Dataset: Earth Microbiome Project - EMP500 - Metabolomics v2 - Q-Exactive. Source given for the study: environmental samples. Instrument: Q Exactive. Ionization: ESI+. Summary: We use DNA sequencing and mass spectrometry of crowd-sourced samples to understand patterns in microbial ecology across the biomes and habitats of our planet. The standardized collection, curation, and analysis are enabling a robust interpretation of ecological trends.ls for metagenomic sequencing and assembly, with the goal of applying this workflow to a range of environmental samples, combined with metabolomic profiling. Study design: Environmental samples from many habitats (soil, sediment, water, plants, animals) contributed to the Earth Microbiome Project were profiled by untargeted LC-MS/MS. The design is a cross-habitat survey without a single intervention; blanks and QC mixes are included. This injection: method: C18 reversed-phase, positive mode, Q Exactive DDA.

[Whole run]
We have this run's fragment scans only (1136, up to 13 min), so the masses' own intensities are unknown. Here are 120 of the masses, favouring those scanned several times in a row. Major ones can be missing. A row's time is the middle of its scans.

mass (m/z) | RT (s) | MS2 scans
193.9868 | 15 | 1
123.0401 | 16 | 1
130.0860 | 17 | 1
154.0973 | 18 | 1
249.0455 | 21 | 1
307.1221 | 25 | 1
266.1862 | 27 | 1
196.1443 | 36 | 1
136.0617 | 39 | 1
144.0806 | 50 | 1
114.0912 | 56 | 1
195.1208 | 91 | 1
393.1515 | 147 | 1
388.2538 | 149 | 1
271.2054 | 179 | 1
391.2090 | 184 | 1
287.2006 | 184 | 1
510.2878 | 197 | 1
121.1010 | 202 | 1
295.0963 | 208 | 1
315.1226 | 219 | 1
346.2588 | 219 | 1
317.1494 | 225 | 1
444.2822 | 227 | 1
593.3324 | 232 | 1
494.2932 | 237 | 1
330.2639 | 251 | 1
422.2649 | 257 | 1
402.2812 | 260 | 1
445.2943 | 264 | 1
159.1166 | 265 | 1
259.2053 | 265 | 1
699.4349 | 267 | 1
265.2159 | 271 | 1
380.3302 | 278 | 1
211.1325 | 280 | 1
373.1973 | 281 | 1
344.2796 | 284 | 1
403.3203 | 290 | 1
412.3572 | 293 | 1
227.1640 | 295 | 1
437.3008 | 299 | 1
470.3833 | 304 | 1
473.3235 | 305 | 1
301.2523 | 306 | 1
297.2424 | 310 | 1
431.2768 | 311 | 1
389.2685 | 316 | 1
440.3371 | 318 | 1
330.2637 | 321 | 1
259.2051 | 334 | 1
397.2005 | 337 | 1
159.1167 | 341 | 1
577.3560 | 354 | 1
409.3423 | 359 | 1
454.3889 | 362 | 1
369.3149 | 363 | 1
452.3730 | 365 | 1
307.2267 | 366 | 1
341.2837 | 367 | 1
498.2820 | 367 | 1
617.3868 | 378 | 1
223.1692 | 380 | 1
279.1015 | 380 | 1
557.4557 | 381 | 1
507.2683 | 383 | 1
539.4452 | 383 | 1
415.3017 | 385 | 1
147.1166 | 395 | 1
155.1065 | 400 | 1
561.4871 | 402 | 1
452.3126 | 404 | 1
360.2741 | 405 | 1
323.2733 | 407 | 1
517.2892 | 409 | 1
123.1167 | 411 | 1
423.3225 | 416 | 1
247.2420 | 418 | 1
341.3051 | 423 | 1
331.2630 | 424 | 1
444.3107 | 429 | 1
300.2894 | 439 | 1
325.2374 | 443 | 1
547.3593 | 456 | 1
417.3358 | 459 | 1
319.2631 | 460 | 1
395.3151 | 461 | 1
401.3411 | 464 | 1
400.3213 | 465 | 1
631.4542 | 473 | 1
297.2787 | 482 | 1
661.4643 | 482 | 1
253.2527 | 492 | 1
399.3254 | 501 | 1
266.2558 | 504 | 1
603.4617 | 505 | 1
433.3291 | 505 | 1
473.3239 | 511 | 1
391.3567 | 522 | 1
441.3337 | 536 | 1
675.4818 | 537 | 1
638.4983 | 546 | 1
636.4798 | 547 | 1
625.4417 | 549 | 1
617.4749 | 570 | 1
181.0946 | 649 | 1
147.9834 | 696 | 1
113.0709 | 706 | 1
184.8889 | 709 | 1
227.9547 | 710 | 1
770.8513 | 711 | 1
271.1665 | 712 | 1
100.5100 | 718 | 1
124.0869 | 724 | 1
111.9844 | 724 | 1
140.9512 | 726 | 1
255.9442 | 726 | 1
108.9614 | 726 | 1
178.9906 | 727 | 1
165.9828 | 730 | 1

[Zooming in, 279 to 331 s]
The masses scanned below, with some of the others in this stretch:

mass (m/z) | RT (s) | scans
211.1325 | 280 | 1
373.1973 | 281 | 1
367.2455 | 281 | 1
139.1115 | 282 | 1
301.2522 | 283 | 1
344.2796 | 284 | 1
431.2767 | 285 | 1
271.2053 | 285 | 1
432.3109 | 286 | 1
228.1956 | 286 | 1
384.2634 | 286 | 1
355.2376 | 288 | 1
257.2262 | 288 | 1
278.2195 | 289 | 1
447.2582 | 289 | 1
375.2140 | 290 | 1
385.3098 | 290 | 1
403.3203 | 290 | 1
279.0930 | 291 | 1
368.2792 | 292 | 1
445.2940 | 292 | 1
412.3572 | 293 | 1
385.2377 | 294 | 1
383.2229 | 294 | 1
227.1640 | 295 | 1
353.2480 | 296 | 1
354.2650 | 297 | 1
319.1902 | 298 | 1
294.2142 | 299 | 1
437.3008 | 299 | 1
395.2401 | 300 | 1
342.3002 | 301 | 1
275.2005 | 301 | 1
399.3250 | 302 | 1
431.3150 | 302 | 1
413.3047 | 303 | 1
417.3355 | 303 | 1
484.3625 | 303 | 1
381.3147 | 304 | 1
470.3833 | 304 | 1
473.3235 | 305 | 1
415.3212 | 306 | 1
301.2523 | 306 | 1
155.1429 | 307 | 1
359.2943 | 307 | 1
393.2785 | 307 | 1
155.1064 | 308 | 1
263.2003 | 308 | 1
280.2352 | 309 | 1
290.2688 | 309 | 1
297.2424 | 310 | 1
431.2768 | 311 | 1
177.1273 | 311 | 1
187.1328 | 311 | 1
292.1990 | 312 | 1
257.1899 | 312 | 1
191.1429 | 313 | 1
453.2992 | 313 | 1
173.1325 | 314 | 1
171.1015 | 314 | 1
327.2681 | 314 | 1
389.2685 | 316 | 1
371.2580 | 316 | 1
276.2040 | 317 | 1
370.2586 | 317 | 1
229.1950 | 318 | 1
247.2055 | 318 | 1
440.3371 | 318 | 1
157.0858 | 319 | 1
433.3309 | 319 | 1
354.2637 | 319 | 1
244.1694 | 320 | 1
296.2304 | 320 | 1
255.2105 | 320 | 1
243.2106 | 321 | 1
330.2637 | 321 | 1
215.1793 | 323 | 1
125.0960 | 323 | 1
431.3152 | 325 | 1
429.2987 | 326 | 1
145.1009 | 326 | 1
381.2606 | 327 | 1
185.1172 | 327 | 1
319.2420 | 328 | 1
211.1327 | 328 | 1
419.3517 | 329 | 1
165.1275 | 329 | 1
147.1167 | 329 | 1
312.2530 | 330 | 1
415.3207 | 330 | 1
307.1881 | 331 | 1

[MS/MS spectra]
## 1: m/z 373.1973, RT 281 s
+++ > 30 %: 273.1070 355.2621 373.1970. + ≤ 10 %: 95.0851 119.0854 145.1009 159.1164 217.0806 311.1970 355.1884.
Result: Best ion formula, uncertain: C20H30NaO5+. A better scan would help confirm this.

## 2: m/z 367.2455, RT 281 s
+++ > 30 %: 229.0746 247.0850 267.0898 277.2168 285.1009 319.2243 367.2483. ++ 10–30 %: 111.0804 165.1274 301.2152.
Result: Best ion formula, uncertain: C19H36NaO5+. This ion alone may not settle the call. Confidence 0.57.
Peaks:
  111.0804: C7H11O+
  165.1274: C11H17O+
  277.2168: C18H29O2+
  319.2243: C18H32NaO3+
  367.2483: C19H36NaO5+ (precursor)

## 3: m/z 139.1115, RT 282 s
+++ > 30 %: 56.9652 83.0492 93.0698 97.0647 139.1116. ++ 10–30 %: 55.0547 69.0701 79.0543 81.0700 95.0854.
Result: C9H15O+; most likely C9H14O as [M+H]+. No structure assigned. Confidence 0.82.
Candidates for C9H14O [M+H]+, with the chance of each:
  2,4-Nonadienal, CCCCC=CC=CC=O (0.25)
  2-pentylfuran, CCCCCc1ccco1 (0.09)
  none of these (0.66)
Peaks:
  55.0547: C4H7+
  69.0701: C5H9+
  79.0543: C6H7+
  81.0700: C6H9+
  83.0492: C5H7O+
  93.0698: C7H9+
  95.0854: C7H11+
  97.0647: C6H9O+
  139.1116: C9H15O+ (precursor)

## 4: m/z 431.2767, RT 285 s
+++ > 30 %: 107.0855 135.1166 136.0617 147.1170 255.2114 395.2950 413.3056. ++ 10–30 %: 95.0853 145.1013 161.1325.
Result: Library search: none. No confident formula. By mass alone: 161.1325 C12H17+, 147.1170 C11H15+, 145.1013 C11H13+, 136.0617 C5H6N5+, 135.1166 C10H15+, 107.0855 C8H11+, 95.0853 C7H11+.

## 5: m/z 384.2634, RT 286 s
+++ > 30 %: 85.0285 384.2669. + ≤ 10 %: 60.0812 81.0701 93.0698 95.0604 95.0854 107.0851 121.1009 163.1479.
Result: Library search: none. Candidate ion formulas, none certain: C23H34N3O2+, score 0.67. If right, neutral C23H33N3O2, [M+H]+. Under C23H34N3O2+: fragments: 163.1479 C12H19+, 107.0851 C8H11+, 95.0854 C7H11+, 95.0604 C5H7N2+, 93.0698 C7H9+, 85.0285 C4H5O2+, 81.0701 C6H9+, 60.0812 C3H10N+.

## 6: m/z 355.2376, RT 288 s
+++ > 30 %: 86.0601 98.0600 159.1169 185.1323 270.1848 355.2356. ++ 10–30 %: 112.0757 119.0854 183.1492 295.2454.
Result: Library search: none. Candidate ion formulas, none certain: C22H31N2O2+, score 0.71. If right, neutral C22H30N2O2, [M+H]+. Under C22H31N2O2+: fragment formulas: 270.1848 C18H24NO+, 185.1323 C14H17+, 183.1492 C10H19N2O+, 159.1169 C12H15+, 119.0854 C9H11+, 112.0757 C6H10NO+, 98.0600 C5H8NO+, 86.0601 C4H8NO+.

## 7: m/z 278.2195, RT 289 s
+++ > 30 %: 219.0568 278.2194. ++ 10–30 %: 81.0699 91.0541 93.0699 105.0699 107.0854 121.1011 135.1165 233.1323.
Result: Ion formula C18H29O2+; adduct and structure open. Confidence 0.98. Likely class: Fatty Acyls. What was isolated is the M+1 isotope of that ion.

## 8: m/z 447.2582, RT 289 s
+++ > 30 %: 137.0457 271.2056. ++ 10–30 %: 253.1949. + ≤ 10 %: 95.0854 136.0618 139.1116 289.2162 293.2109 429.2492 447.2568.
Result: Best ion formula, uncertain: C22H39O9+. This ion alone may not settle the call.

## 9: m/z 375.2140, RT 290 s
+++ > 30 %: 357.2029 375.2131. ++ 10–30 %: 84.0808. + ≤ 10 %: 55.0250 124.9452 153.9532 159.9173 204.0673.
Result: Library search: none. No confident formula. Mass differences fit H2O to 357.2029. By mass alone: 84.0808 C5H10N+.

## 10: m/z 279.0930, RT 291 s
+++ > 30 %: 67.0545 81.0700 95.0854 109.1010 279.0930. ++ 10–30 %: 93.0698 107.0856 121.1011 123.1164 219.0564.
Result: Ion formula C18H16OP+; adduct and structure open.

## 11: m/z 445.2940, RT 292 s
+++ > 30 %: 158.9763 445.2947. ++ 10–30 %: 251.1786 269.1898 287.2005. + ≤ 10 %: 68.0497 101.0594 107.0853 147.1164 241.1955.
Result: Best ion formula, uncertain: C27H41O5+. Confidence 0.80.
Peaks:
  101.0594: C5H9O2+
  107.0853: C8H11+
  147.1164: C11H15+
  241.1955: C18H25+
  251.1786: C19H23+
  269.1898: C19H25O+
  287.2005: C19H27O2+
  445.2947: C27H41O5+ (precursor)

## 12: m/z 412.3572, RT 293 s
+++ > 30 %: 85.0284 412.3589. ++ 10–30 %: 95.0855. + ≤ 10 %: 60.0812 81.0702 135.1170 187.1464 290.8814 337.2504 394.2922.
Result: Ion formula C28H46NO+; adduct and structure open. A better scan would help confirm this.

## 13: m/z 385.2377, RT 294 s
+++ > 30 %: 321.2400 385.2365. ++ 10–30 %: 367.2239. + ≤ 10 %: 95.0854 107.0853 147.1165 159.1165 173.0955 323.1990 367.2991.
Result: Best ion formula, uncertain: C24H33O4+.

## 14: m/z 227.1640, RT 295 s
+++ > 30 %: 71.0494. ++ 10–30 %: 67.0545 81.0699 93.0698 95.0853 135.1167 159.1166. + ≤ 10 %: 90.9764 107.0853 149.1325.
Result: A weak lead: FA 12:2;O methyl ester, C13H22O3, [M+H]+. Confidence 0.58.
Peaks:
  67.0545: C5H7+
  71.0494: C4H7O+
  81.0699: C6H9+
  93.0698: C7H9+
  95.0853: C7H11+
  107.0853: C8H11+
  135.1167: C10H15+
  149.1325: C11H17+
  159.1166: C12H15+

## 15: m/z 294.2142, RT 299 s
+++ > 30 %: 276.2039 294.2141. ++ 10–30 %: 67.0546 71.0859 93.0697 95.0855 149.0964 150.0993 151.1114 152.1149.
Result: Ion formula C18H29O3+; adduct and structure open. Confidence 0.98. Likely class: Fatty Acyls. What was isolated is the M+1 isotope of that ion.

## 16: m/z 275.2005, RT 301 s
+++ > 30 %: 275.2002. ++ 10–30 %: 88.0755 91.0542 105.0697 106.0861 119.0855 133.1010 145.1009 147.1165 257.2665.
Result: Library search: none. No confident formula. By mass alone: 147.1165 C11H15+, 145.1009 C11H13+, 133.1010 C10H13+, 119.0855 C9H11+, 105.0697 C8H9+, 91.0542 C7H7+.

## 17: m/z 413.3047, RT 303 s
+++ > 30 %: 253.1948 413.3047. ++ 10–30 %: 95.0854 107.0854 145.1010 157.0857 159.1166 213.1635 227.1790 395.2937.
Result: Level 3: related to the [M+H-2H2O]+ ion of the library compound, CC(CCC(O)C(C)C(=O)O)C1CCC2C3C(O)CC4CC(O)CCC4(C)C3CCC12C, with -H2 (-2.0157 Da). Ion formula C27H41O3+. The scaffold is a hypothesis.
Peaks:
  95.0854: C7H11+
  107.0854: C8H11+
  145.1010: C11H13+
  157.0857: C8H13O3+
  159.1166: C12H15+
  213.1635: C16H21+
  227.1790: C17H23+
  253.1948: C19H25+
  395.2937: C27H39O2+
  413.3047: C27H41O3+ (precursor)

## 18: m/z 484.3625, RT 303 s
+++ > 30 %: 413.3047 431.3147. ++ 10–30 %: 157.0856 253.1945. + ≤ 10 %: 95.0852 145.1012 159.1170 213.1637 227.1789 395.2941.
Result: C27H50NO6+; most likely C27H46O6 as [M+NH4]+. No structure assigned. Confidence 0.92. Likely class: Steroids and steroid derivatives.
Candidates for C27H46O6 [M+NH4]+, with the chance of each:
  CC(CCC(O)C(C)C(=O)O)C1CCC2C3C(O)CC4CC(O)CCC4(C)C3CC(O)C12C (0.24)
  CC(CCCC(CO)C(=O)O)C1CCC2C3C(O)CC4CC(O)CCC4(C)C3CC(O)C12C (0.13)
  CC(CC(O)CC(C)C1CCC2C3C(O)CC4CC(O)CCC4(C)C3CC(O)C12C)C(=O)O (0.04)
  CC(CCCC(C)C1CCC2C3C(O)CC4CC(O)C(O)CC4(C)C3CC(O)C12C)C(=O)O (0.03)
  none of these (0.56)
Peaks:
  95.0852: C7H11+
  145.1012: C11H13+
  157.0856: C8H13O3+
  159.1170: C12H15+
  213.1637: C16H21+
  227.1789: C17H23+
  253.1945: C19H25+
  395.2941: C27H39O2+
  413.3047: C27H41O3+
  431.3147: C27H43O4+

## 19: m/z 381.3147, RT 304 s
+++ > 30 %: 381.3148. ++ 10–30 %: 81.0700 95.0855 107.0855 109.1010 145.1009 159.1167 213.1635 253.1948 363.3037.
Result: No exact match. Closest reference: 7alpha-Hydroxycholesterol, CC(C)CCCC(C)C1CCC2C3C(O)C=C4CC(O)CCC4(C)C3CCC12C ([M+H-H2O]+ 385.3465), shifted by -4.0313 (-H4). That gives C27H41O+. The link is tentative.
Peaks:
  81.0700: C6H9+
  95.0855: C7H11+
  107.0855: C8H11+
  109.1010: C8H13+
  145.1009: C11H13+
  159.1167: C12H15+
  213.1635: C16H21+
  363.3037: C27H39+
  381.3148: C27H41O+ (precursor)

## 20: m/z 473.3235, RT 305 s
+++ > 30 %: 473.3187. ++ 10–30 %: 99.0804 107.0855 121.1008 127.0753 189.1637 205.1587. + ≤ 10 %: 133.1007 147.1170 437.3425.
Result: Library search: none. Candidate ion formulas, none certain: C27H46NaO5+, score 0.11. By mass alone: 147.1170 C11H15+, 133.1007 C10H13+, 127.0753 C7H11O2+, 107.0855 C8H11+, 99.0804 C6H11O+.

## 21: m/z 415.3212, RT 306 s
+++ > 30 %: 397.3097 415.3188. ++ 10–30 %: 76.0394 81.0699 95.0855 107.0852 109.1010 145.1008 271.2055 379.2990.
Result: Best ion formula, uncertain: C27H43O3+. Confidence 0.68. Likely class: Steroids and steroid derivatives.
Peaks:
  81.0699: C6H9+
  95.0855: C7H11+
  107.0852: C8H11+
  109.1010: C8H13+
  145.1008: C11H13+
  271.2055: C19H27O+
  379.2990: C27H39O+
  397.3097: C27H41O2+
  415.3188: C27H43O3+ (precursor)

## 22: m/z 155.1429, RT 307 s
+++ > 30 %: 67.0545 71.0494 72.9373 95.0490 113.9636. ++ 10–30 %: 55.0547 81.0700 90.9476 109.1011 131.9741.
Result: C10H19O+; most likely C10H18O as [M+H]+. No structure assigned. Confidence 0.94.
Candidates for C10H18O [M+H]+, with the chance of each:
  dec-3-en-2-one, CCCCCCC=CC(C)=O (0.36)
  dec-2-enal, CCCCCCCC=CC=O (0.08)
  Linalool, C=CC(C)(O)CCC=C(C)C (0.08)
  none of these (0.48)
Peaks:
  55.0547: C4H7+
  67.0545: C5H7+
  71.0494: C4H7O+
  81.0700: C6H9+
  109.1011: C8H13+

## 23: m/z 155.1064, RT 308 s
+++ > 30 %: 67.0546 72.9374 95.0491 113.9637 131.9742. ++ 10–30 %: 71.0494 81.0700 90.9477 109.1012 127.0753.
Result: C9H15O2+; most likely C9H14O2 as [M+H]+. No structure assigned. Some main peaks are unassigned, so the spectrum may be mixed.

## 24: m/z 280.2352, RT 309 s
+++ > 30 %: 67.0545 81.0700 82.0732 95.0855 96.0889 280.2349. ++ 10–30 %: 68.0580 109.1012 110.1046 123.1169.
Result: Ion formula C18H31O2+; adduct and structure open. Confidence 0.98. Likely class: Fatty Acyls. What was isolated is the M+1 isotope of that ion.

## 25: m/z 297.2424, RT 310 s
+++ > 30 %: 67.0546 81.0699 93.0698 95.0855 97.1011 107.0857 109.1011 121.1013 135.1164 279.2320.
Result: A weak lead: FA 18:1;O2, C18H34O4, [M+H-H2O]+. Confidence 0.54.
Peaks:
  67.0546: C5H7+
  81.0699: C6H9+
  93.0698: C7H9+
  95.0855: C7H11+
  97.1011: C7H13+
  107.0857: C8H11+
  109.1011: C8H13+
  135.1164: C10H15+
  279.2320: C18H31O2+

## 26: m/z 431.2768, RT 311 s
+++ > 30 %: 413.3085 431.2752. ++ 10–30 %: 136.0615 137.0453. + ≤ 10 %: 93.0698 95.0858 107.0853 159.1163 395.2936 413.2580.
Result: Best ion formula, uncertain: C24H40NaO5+. A better scan would help confirm this.

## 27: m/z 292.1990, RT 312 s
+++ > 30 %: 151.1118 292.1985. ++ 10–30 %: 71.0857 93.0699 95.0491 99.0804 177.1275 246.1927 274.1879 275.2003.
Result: Best ion formula, uncertain: C18H27O3+. What was isolated is the M+1 isotope of that ion. Confidence 0.67.

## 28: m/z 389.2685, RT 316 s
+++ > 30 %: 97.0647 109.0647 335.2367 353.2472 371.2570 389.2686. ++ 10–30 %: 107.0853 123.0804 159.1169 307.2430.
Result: [M+H]+ of C24H36O4; a weak lead is 12beta-Hydroxy-3-oxochol-4-en-24-oic Acid, CC(CCC(=O)O)C1CCC2C3CCC4=CC(=O)CCC4(C)C3CC(O)C12C or something close to it. Confidence 0.50.
Candidates for C24H36O4 [M+H]+, with the chance of each:
  12beta-Hydroxy-3-oxochol-4-en-24-oic Acid, CC(CCC(=O)O)C1CCC2C3CCC4=CC(=O)CCC4(C)C3CC(O)C12C (0.34)
  6beta-Hydroxy-3-oxochol-4-en-24-oic Acid, CC(CCC(=O)O)C1CCC2C3CC(O)C4=CC(=O)CCC4(C)C3CCC12C (0.05)
  none of these (0.61)
Peaks:
  97.0647: C6H9O+
  107.0853: C8H11+
  109.0647: C7H9O+
  123.0804: C8H11O+
  159.1169: C12H15+
  335.2367: C24H31O+
  353.2472: C24H33O2+
  371.2570: C24H35O3+
  389.2686: C24H37O4+ (precursor)

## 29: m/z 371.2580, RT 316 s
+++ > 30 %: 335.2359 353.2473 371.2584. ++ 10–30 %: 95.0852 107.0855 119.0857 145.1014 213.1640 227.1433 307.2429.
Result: Appears at about the same time as scan 28, and together they fit one molecule, C24H36O4, as [M+H]+ there and [M+H-H2O]+ here. So this ion is probably C24H35O3+.
Peaks:
  95.0852: C7H11+
  107.0855: C8H11+
  119.0857: C9H11+
  145.1014: C11H13+
  213.1640: C16H21+
  227.1433: C16H19O+
  307.2429: C23H31+
  335.2359: C24H31O+
  353.2473: C24H33O2+
  371.2584: C24H35O3+ (precursor)

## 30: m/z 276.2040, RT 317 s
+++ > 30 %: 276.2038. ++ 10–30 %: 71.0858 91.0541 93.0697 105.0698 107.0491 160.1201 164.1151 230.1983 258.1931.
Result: Ion formula C18H27O2+; adduct and structure open. What was isolated is the M+1 isotope of that ion.

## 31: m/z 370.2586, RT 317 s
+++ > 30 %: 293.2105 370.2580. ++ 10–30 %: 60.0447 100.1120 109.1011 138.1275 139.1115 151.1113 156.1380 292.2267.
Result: Ion formula C20H36NO5+; adduct and structure open. Confidence 0.94.
Peaks:
  60.0447: C2H6NO+
  100.1120: C6H14N+
  109.1011: C8H13+
  138.1275: C9H16N+
  139.1115: C9H15O+
  151.1113: C10H15O+
  156.1380: C9H18NO+
  292.2267: C18H30NO2+
  293.2105: C18H29O3+
  370.2580: C20H36NO5+ (precursor)

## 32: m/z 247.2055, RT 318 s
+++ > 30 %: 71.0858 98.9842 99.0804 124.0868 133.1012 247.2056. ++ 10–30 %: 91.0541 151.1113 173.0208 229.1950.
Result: Ion formula C17H27O+; adduct and structure open. Confidence 1.00.
Peaks:
  71.0858: C5H11+
  91.0541: C7H7+
  99.0804: C6H11O+
  133.1012: C10H13+
  151.1113: C10H15O+
  229.1950: C17H25+
  247.2056: C17H27O+ (precursor)

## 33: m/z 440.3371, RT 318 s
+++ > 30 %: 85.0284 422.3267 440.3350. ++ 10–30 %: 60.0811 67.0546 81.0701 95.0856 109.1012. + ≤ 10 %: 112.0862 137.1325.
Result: Fragments are those of a acylcarnitine. Mass fits CAR 18:2;O, C25H45NO5, as [M+H]+. Only the carbons, unsaturation and extra oxygens of the chain are known.
Peaks:
  60.0811: C3H10N+
  67.0546: C5H7+
  81.0701: C6H9+
  85.0284: C4H5O2+
  95.0856: C7H11+
  109.1012: C8H13+
  137.1325: C10H17+
  422.3267: C25H44NO4+
  440.3350: C25H46NO5+ (precursor)

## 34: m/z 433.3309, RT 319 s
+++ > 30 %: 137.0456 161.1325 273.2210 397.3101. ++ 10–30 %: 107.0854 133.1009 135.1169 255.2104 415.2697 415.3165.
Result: Ion formula C27H45O4+; adduct and structure open. Confidence 1.00.
Peaks:
  107.0854: C8H11+
  133.1009: C10H13+
  135.1169: C10H15+
  161.1325: C12H17+
  255.2104: C19H27+
  273.2210: C19H29O+
  397.3101: C27H41O2+

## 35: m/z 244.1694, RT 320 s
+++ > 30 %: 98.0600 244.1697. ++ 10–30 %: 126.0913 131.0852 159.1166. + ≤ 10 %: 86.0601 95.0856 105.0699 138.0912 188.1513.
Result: Best ion formula, uncertain: C16H22NO+. Confidence 0.88.
Peaks:
  86.0601: C4H8NO+
  95.0856: C7H11+
  98.0600: C5H8NO+
  105.0699: C8H9+
  126.0913: C7H12NO+
  131.0852: C10H11+
  138.0912: C8H12NO+
  159.1166: C12H15+
  244.1697: C16H22NO+ (precursor)

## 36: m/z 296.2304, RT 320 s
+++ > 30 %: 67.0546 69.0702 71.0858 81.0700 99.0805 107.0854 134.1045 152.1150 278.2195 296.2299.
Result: Ion formula C18H31O3+; adduct and structure open. Confidence 0.98. Likely class: Fatty Acyls. What was isolated is the M+1 isotope of that ion.

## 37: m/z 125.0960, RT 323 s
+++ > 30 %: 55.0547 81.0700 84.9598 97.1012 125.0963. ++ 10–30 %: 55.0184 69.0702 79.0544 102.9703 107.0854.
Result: C8H13O+; most likely C8H12O as [M+H]+. No structure assigned. Confidence 0.79.
Peaks:
  55.0184: C3H3O+
  55.0547: C4H7+
  69.0702: C5H9+
  79.0544: C6H7+
  81.0700: C6H9+
  97.1012: C7H13+
  107.0854: C8H11+
  125.0963: C8H13O+ (precursor)

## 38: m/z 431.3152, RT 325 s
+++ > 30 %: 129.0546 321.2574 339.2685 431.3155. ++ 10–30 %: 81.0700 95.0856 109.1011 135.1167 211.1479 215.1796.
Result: Level 3: related to the [M+H-H2O]+ ion of a known compound, CCOC(=O)CCC(C)C1CCC2C3CCC4CC(O)CCC4(C)C3CC(O)C12C, with +CO (+27.9949 Da). That gives C27H43O4+. The formula is firmer than the structure.
Peaks:
  81.0700: C6H9+
  95.0856: C7H11+
  109.1011: C8H13+
  129.0546: C6H9O3+
  135.1167: C10H15+
  211.1479: C16H19+
  215.1796: C16H23+
  321.2574: C24H33+
  339.2685: C24H35O+
  431.3155: C27H43O4+ (precursor)

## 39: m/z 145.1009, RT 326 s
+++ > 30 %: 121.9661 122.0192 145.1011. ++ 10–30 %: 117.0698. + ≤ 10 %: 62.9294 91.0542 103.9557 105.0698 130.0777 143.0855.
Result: Ion formula C11H13+; adduct and structure open. A better scan would help confirm this.

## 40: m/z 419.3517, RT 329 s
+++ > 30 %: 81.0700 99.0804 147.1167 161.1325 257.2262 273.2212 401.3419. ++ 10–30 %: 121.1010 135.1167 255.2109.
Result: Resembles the [M+H]+ spectrum of 22,26-Epimino-5alpha-cholestan-3beta,20-diol (CC1CCC(C(C)(O)C2CCC3C4CCC5CC(O)CCC5(C)C4CCC32C)NC1, m/z 418.3680); the precursor differs by +O -HN. Ion C27H47O3+, neutral C27H46O3. The scaffold is a hypothesis.
Peaks:
  81.0700: C6H9+
  99.0804: C6H11O+
  135.1167: C10H15+
  147.1167: C11H15+
  161.1325: C12H17+
  401.3419: C27H45O2+

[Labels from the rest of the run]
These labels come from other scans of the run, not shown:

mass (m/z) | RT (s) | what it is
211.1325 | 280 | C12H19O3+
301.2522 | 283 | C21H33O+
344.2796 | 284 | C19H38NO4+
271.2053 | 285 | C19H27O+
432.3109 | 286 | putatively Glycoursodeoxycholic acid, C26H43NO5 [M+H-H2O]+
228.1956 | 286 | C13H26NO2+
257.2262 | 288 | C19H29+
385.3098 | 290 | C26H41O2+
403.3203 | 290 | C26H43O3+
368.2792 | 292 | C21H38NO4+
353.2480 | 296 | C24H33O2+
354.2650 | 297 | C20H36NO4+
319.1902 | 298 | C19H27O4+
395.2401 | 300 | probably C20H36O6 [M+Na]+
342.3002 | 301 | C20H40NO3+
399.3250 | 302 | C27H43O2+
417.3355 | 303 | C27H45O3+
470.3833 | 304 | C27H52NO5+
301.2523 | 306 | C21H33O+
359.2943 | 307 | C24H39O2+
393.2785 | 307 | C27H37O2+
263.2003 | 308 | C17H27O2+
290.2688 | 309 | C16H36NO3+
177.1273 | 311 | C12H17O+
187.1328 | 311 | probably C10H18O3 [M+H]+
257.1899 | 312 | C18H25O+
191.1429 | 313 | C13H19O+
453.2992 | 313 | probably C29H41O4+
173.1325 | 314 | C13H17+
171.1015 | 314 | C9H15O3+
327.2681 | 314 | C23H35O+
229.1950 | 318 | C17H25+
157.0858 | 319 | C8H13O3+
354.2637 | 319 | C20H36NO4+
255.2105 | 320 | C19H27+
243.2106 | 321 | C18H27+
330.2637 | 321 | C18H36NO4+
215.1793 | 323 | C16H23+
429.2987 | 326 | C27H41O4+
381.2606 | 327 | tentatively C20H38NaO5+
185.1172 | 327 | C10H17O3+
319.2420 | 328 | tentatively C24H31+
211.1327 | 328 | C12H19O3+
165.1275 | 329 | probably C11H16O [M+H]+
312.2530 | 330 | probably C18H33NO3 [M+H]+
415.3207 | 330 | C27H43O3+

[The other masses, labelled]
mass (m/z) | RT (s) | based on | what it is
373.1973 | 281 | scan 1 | tentatively C20H30NaO5+
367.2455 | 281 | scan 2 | tentatively C19H36NaO5+
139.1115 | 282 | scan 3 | probably C9H14O [M+H]+
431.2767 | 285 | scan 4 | not assigned
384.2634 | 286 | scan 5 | not assigned
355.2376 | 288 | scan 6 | not assigned
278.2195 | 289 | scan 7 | perhaps an isotope peak of C18H29O2+
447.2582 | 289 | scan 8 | tentatively C22H39O9+
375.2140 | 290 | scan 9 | not assigned
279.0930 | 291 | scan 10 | probably C18H16OP+
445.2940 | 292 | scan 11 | tentatively C27H41O5+
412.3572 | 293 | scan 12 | probably C28H46NO+
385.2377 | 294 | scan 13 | tentatively C24H33O4+
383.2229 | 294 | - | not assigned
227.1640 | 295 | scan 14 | tentatively FA 12:2;O methyl ester, C13H22O3 [M+H]+
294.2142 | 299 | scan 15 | perhaps an isotope peak of C18H29O3+
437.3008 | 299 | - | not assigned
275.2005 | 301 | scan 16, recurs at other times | not assigned (perhaps background, or a peak's tail)
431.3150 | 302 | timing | probably [M+H-2H2O]+ of the molecule that gives 484.3625 (C27H46O6)
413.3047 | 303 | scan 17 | C27H41O3+
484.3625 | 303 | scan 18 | probably C27H46O6 [M+NH4]+
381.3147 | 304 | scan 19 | C27H41O+
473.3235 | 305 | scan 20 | not assigned
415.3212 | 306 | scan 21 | tentatively C27H43O3+
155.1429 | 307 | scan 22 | probably C10H18O [M+H]+
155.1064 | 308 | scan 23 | probably C9H14O2 [M+H]+ (the spectrum may be mixed)
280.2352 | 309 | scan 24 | perhaps an isotope peak of C18H31O2+
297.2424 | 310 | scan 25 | tentatively FA 18:1;O2, C18H34O4 [M+H-H2O]+
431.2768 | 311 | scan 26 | tentatively C24H40NaO5+
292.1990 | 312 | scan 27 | perhaps an isotope peak of C18H27O3+
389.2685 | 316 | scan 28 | tentatively 12beta-Hydroxy-3-oxochol-4-en-24-oic Acid or an isomer, C24H36O4 [M+H]+
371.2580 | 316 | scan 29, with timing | probably [M+H-H2O]+ of the molecule that gives 389.2685 (tentatively 12beta-Hydroxy-3-oxochol-4-en-24-oic Acid or an isomer)
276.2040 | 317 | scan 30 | perhaps an isotope peak of C18H27O2+
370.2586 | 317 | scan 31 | C20H36NO5+
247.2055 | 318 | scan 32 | C17H27O+
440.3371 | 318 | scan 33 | CAR 18:2;O, C25H45NO5 [M+H]+
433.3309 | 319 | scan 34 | C27H45O4+
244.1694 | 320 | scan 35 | tentatively C16H22NO+
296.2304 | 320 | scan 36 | perhaps an isotope peak of C18H31O3+
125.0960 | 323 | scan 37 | probably C8H12O [M+H]+
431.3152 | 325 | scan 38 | C27H43O4+
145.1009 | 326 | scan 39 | probably C11H13+
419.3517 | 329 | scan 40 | probably C27H46O3 [M+H]+
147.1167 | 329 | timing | probably [M+H-H2O]+ of the molecule that gives 165.1275 (C11H16O)
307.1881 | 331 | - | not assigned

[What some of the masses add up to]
- At 303 s, 2 masses probably come from one molecule, C27H46O6: 484.3625 [M+NH4]+ and 431.3150 [M+H-2H2O]+.
- At 316 s, 2 masses probably come from one molecule, tentatively 12beta-Hydroxy-3-oxochol-4-en-24-oic Acid or an isomer (C24H36O4): 389.2685 [M+H]+ and 371.2580 [M+H-H2O]+.
- At 329 s, 2 masses probably come from one molecule, C11H16O: 165.1275 [M+H]+ and 147.1167 [M+H-H2O]+.